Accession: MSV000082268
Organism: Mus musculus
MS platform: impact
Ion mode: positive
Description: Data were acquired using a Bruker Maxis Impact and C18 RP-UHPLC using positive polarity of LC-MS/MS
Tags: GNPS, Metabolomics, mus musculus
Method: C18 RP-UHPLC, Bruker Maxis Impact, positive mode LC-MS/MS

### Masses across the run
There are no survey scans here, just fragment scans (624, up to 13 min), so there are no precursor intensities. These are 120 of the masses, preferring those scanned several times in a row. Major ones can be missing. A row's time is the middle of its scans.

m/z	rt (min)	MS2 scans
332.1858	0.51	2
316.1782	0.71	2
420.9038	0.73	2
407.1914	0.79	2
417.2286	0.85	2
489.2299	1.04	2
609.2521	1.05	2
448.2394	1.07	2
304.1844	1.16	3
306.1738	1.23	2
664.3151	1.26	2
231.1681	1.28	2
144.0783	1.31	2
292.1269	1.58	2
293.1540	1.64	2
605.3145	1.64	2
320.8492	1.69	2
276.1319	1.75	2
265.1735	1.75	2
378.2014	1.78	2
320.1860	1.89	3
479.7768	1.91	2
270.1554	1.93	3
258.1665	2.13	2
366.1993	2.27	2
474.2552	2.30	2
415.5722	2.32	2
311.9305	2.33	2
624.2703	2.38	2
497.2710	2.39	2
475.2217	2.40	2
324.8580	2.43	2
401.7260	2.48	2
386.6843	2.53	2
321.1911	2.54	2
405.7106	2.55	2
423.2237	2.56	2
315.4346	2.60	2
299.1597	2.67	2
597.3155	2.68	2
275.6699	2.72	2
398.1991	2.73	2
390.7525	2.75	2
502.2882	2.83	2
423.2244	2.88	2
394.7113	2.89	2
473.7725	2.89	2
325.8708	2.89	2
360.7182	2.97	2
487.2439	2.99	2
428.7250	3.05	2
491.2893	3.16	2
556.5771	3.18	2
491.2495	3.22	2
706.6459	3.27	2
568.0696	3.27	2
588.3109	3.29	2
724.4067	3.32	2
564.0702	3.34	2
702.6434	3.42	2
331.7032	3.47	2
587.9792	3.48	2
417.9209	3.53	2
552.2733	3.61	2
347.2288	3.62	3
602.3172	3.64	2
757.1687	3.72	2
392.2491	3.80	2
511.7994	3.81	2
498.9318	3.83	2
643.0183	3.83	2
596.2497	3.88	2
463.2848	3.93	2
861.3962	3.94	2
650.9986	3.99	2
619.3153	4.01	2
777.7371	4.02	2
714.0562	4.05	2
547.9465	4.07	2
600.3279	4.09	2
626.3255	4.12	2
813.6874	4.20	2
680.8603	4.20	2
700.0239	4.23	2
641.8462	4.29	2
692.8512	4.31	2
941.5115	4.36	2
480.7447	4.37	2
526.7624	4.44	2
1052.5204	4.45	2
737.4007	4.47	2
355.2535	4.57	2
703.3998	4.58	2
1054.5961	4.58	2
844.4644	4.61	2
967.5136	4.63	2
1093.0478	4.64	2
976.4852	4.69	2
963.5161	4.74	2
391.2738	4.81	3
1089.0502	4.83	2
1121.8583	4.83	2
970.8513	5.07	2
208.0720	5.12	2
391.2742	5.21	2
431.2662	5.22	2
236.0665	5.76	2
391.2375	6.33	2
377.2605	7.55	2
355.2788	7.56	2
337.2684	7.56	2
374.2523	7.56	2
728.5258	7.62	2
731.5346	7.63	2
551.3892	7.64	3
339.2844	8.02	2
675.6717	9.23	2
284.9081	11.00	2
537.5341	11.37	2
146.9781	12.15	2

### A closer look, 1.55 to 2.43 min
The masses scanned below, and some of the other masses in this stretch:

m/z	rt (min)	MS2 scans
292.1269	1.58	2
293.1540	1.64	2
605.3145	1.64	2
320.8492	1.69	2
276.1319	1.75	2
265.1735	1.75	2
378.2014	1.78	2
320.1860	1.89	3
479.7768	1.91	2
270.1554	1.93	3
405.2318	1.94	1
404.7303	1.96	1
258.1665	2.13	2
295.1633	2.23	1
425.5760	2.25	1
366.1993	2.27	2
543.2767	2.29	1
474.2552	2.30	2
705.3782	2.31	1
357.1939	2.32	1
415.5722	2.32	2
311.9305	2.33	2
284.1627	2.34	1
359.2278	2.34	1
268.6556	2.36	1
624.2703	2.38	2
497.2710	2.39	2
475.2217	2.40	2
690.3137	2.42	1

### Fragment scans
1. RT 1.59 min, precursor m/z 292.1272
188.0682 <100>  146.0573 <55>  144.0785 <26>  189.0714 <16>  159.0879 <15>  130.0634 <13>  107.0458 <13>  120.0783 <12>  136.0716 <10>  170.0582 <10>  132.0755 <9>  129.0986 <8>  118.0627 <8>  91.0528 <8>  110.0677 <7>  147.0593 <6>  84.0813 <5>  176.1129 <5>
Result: The ion is C14H18N3O4+. Class: Carboxylic acids and derivatives.
Peaks: m/z 84.0813 C5H10N+; m/z 91.0528 C7H7+; m/z 107.0458 C2H7N2O3+; m/z 132.0755 C4H10N3O2+

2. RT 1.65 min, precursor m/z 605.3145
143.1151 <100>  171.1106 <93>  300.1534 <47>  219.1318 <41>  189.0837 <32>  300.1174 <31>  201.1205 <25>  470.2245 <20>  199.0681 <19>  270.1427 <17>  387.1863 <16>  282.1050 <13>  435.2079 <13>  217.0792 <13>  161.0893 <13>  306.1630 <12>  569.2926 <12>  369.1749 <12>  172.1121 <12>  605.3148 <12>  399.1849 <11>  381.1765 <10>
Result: C25H45N6O11+; most likely C25H44N6O11 as [M+H]+. No structure assigned.
Peaks: m/z 217.0792 C6H11N5O4+•; m/z 282.1050 C7H16N5O7+; m/z 300.1174 C12H18N3O6+; m/z 435.2079 C17H31N4O9+; m/z 470.2245 C20H32N5O8+; m/z 569.2926 C25H41N6O9+ (loss of 2 H2O); m/z 605.3148 precursor

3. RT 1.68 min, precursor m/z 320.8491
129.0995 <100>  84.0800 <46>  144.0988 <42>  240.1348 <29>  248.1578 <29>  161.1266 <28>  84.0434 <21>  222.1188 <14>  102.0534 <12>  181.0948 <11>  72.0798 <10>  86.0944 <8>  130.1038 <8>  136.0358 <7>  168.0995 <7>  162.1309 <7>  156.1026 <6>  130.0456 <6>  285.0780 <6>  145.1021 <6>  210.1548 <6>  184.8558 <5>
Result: Low-mass fragments fit 84.0800 C5H10N+, 72.0798 C4H10N+. No formula scored well. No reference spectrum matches.

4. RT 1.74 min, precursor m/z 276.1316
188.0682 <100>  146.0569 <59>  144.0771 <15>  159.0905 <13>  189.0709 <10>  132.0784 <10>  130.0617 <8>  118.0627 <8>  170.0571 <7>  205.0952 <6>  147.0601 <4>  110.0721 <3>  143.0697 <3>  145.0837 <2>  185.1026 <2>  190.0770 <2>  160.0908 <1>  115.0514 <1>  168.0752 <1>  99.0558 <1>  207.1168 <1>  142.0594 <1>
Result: The ion is C14H18N3O3+. Some main peaks are unassigned, so the spectrum may be mixed.

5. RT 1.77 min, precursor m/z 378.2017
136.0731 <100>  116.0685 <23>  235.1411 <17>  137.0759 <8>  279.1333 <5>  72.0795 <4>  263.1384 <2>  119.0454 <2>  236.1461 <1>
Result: Likely Tyr-Val-Pro, CC(C)C(NC(=O)C(N)Cc1ccc(O)cc1)C(=O)N1CCCC1C(=O)O or a close isomer (C19H27N3O5, [M+H]+). Class: Carboxylic acids and derivatives.
Peaks: m/z 279.1333 C14H19N2O4+ (loss of C5H9NO)

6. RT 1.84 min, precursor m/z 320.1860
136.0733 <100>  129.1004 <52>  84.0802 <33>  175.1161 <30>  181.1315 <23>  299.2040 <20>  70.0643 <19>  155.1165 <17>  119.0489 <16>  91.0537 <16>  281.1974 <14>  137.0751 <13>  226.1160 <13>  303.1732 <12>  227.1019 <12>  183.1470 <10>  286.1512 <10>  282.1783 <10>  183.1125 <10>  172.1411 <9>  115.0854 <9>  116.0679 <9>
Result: Low-mass fragments fit 115.0854 C5H11N2O+, 91.0537 C7H7+, 84.0802 C5H10N+, 70.0643 C4H8N+. No formula scored well. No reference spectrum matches.

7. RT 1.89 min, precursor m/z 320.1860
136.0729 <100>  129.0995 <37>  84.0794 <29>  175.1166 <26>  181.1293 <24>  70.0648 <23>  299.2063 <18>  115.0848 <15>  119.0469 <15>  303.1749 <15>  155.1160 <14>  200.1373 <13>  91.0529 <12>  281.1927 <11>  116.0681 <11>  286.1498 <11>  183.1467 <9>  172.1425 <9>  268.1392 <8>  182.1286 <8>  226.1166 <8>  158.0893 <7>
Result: Low-mass fragments fit 84.0794 C5H10N+, 70.0648 C4H8N+. No formula scored well. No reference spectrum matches.

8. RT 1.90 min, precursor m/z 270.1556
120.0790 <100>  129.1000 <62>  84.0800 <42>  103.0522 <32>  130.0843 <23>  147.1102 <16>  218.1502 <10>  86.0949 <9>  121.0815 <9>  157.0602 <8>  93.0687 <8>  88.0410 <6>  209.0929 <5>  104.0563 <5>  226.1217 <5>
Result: Low-mass fragments fit 84.0800 C5H10N+. No formula scored well. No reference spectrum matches.

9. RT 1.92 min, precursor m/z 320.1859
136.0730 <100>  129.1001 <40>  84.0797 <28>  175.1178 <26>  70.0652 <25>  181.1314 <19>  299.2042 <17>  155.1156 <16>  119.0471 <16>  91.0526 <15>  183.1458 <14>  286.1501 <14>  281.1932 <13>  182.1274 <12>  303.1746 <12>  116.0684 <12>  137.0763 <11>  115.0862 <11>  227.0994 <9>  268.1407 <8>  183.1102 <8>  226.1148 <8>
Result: Low-mass fragments fit 115.0862 C5H11N2O+, 84.0797 C5H10N+, 70.0652 C4H8N+. No formula scored well. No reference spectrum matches.

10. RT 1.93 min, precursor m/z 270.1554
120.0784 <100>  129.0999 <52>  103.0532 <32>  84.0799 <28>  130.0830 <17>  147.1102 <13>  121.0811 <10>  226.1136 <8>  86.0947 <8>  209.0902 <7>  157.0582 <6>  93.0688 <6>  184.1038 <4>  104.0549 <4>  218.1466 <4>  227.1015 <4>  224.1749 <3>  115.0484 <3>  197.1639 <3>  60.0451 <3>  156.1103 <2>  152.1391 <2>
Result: Low-mass fragments fit 84.0799 C5H10N+. No formula scored well. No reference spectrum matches.

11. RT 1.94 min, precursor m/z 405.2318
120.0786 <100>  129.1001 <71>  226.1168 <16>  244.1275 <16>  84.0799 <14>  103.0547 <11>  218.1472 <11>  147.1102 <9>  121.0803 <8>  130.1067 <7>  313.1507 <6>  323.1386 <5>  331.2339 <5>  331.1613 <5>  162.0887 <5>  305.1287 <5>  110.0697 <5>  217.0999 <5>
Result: Low-mass fragments fit 103.0547 C8H7+, 84.0799 C5H10N+. No formula scored well. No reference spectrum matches.

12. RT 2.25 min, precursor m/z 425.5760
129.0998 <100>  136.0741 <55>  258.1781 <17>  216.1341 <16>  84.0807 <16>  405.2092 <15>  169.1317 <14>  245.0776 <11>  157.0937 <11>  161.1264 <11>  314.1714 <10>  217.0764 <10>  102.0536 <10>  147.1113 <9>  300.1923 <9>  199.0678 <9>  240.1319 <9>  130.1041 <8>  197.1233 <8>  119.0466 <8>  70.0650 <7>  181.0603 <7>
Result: Low-mass fragments fit 147.1113 C6H15N2O2+, 102.0536 C4H8NO2+, 84.0807 C5H10N+, 70.0650 C4H8N+. No formula scored well. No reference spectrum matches.

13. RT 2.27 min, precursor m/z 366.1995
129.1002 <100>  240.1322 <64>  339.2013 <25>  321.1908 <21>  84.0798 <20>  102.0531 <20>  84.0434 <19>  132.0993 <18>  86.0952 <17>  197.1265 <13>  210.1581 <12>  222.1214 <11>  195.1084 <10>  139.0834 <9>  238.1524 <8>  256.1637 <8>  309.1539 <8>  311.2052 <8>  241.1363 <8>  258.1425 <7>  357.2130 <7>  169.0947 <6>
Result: Low-mass fragments fit 86.0952 C5H12N+, 84.0798 C5H10N+. No formula scored well. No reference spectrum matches.

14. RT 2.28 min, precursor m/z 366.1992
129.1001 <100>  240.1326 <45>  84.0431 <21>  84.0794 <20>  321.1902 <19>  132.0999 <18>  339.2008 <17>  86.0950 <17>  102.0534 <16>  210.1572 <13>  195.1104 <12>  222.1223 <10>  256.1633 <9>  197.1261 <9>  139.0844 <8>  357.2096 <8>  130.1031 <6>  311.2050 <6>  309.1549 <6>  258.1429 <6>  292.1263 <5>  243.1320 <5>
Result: Low-mass fragments fit 86.0950 C5H12N+, 84.0794 C5H10N+. No formula scored well. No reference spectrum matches.

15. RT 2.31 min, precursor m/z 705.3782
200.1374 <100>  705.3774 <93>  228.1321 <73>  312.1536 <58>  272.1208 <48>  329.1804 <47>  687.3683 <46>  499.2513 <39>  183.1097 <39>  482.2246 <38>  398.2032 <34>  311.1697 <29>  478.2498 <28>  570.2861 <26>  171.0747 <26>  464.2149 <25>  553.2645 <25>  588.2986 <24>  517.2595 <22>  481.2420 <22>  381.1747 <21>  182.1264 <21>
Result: C29H53N8O12+; most likely C29H52N8O12 as [M+H]+. No structure assigned.
Peaks: m/z 182.1264 C7H14N6+•; m/z 478.2498 C19H36N5O9+; m/z 687.3683 C29H51N8O11+ (loss of H2O); m/z 705.3774 precursor

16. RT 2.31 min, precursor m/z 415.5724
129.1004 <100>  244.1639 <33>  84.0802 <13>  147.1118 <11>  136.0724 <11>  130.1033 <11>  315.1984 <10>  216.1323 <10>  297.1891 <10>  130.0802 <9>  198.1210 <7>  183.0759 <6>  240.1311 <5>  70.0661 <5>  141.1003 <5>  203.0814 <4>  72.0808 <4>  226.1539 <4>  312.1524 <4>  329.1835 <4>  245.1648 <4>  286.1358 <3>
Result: Low-mass fragments fit 147.1118 C6H15N2O2+, 84.0802 C5H10N+, 70.0661 C4H8N+. No formula scored well. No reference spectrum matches.

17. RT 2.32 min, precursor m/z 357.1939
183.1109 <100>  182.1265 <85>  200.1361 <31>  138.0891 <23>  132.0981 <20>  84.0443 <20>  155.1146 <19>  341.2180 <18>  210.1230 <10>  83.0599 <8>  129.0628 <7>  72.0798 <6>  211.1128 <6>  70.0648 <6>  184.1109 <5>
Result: Low-mass fragments fit 84.0443 C4H6NO+, 83.0599 C4H7N2+, 72.0798 C4H10N+, 70.0648 C4H8N+. No formula scored well. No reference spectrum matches.

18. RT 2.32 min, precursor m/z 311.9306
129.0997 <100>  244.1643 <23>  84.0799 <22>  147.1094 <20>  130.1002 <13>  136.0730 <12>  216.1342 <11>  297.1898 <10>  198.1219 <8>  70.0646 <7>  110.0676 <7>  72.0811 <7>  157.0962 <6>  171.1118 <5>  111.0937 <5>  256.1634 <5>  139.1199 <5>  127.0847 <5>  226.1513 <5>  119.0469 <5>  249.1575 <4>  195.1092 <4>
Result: Low-mass fragments fit 84.0799 C5H10N+, 72.0811 C4H10N+, 70.0646 C4H8N+. No formula scored well. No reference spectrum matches.

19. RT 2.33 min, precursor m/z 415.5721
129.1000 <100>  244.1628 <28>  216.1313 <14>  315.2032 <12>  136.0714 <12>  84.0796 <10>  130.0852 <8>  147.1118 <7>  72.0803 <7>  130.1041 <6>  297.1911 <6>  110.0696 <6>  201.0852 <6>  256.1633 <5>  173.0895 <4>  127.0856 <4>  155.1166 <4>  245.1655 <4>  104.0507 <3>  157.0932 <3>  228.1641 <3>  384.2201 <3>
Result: Low-mass fragments fit 147.1118 C6H15N2O2+, 84.0796 C5H10N+, 72.0803 C4H10N+. No formula scored well. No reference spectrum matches.

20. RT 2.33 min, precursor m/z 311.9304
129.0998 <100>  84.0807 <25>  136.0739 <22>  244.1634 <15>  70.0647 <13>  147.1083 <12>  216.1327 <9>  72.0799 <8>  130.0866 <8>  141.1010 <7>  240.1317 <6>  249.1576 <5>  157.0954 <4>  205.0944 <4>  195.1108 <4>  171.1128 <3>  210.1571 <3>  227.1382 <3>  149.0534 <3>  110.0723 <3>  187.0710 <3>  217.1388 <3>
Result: Low-mass fragments fit 84.0807 C5H10N+, 72.0799 C4H10N+, 70.0647 C4H8N+. No formula scored well. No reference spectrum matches.

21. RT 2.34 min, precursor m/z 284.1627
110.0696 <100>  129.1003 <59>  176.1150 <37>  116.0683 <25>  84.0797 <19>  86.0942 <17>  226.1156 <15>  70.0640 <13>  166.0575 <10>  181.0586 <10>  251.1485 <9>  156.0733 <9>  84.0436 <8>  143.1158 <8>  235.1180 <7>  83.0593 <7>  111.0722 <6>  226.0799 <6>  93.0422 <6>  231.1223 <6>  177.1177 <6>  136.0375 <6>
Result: Low-mass fragments fit 84.0797 C5H10N+, 70.0640 C4H8N+. No formula scored well. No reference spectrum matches.

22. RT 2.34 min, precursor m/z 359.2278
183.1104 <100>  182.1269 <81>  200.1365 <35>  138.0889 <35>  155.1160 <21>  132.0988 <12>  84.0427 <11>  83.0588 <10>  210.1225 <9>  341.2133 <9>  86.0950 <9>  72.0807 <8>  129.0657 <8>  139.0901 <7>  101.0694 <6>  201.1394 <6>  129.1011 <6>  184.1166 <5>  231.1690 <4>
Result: Low-mass fragments fit 86.0950 C5H12N+, 72.0807 C4H10N+. No formula scored well. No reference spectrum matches.

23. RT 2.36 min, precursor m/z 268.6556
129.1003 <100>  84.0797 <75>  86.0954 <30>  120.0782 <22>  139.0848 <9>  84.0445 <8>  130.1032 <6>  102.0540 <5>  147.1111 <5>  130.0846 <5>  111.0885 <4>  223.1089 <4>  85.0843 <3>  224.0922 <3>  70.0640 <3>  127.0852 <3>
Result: No formula scored well. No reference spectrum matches.

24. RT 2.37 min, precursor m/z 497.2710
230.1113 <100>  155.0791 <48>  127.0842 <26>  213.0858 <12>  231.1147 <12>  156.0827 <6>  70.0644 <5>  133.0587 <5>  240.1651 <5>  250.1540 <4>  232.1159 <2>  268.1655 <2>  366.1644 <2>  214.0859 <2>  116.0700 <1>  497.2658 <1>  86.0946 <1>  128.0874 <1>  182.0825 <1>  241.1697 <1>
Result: Tentatively CCC(C)C(NC(=O)C1CCCN1C(=O)CN)C(=O)N1CCCC1C(=O)NC(CC(N)=O)C(=O)O or a related isomer (C22H36N6O7, [M+H]+). Class: Polypeptides.
Peaks: m/z 70.0644 C4H8N+; m/z 155.0791 C5H9N5O+•; m/z 213.0858 C9H13N2O4+; m/z 240.1651 C7H22N5O4+; m/z 497.2658 precursor

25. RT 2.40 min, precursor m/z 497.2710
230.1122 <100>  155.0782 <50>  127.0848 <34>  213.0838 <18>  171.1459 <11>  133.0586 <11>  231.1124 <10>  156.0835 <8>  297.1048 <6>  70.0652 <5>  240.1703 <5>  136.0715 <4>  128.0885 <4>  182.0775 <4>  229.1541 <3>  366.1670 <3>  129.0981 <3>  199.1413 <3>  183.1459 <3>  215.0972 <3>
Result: Tentatively CCC(C)C(NC(=O)C1CCCN1C(=O)CN)C(=O)N1CCCC1C(=O)NC(CC(N)=O)C(=O)O or a related isomer (C22H36N6O7, [M+H]+). Class: Polypeptides.
Peaks: m/z 70.0652 C4H8N+; m/z 230.1122 C9H16N3O4+; m/z 231.1124 C13H15N2O2+; m/z 240.1703 C12H22N3O2+

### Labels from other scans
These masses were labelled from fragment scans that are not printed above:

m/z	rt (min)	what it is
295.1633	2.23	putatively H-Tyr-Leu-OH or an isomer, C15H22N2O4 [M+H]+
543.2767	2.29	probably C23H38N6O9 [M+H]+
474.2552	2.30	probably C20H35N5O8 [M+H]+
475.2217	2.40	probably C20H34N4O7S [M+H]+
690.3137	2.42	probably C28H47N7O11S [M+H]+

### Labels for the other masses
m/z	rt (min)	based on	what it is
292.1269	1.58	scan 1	C14H18N3O4+
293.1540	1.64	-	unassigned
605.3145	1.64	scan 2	probably C25H44N6O11 [M+H]+
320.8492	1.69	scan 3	unassigned
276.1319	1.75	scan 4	probably C14H18N3O3+ (the spectrum may be mixed)
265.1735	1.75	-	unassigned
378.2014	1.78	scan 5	likely Tyr-Val-Pro or an isomer, C19H27N3O5 [M+H]+
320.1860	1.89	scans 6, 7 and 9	unassigned
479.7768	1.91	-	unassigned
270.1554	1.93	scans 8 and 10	unassigned
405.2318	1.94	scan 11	unassigned
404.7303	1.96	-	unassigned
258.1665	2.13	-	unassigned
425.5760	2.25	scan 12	unassigned
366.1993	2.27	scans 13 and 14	unassigned
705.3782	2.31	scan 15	probably C29H52N8O12 [M+H]+
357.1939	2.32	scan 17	unassigned
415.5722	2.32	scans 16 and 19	unassigned
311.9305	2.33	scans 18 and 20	unassigned
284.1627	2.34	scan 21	unassigned
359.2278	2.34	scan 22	unassigned
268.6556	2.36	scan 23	unassigned
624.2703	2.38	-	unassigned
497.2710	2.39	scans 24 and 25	tentatively CCC(C)C(NC(=O)C1CCCN1C(=O)CN)C(=O)N1CCCC1C(=O)NC(CC(N)=O)C(=O)O or an isomer, C22H36N6O7 [M+H]+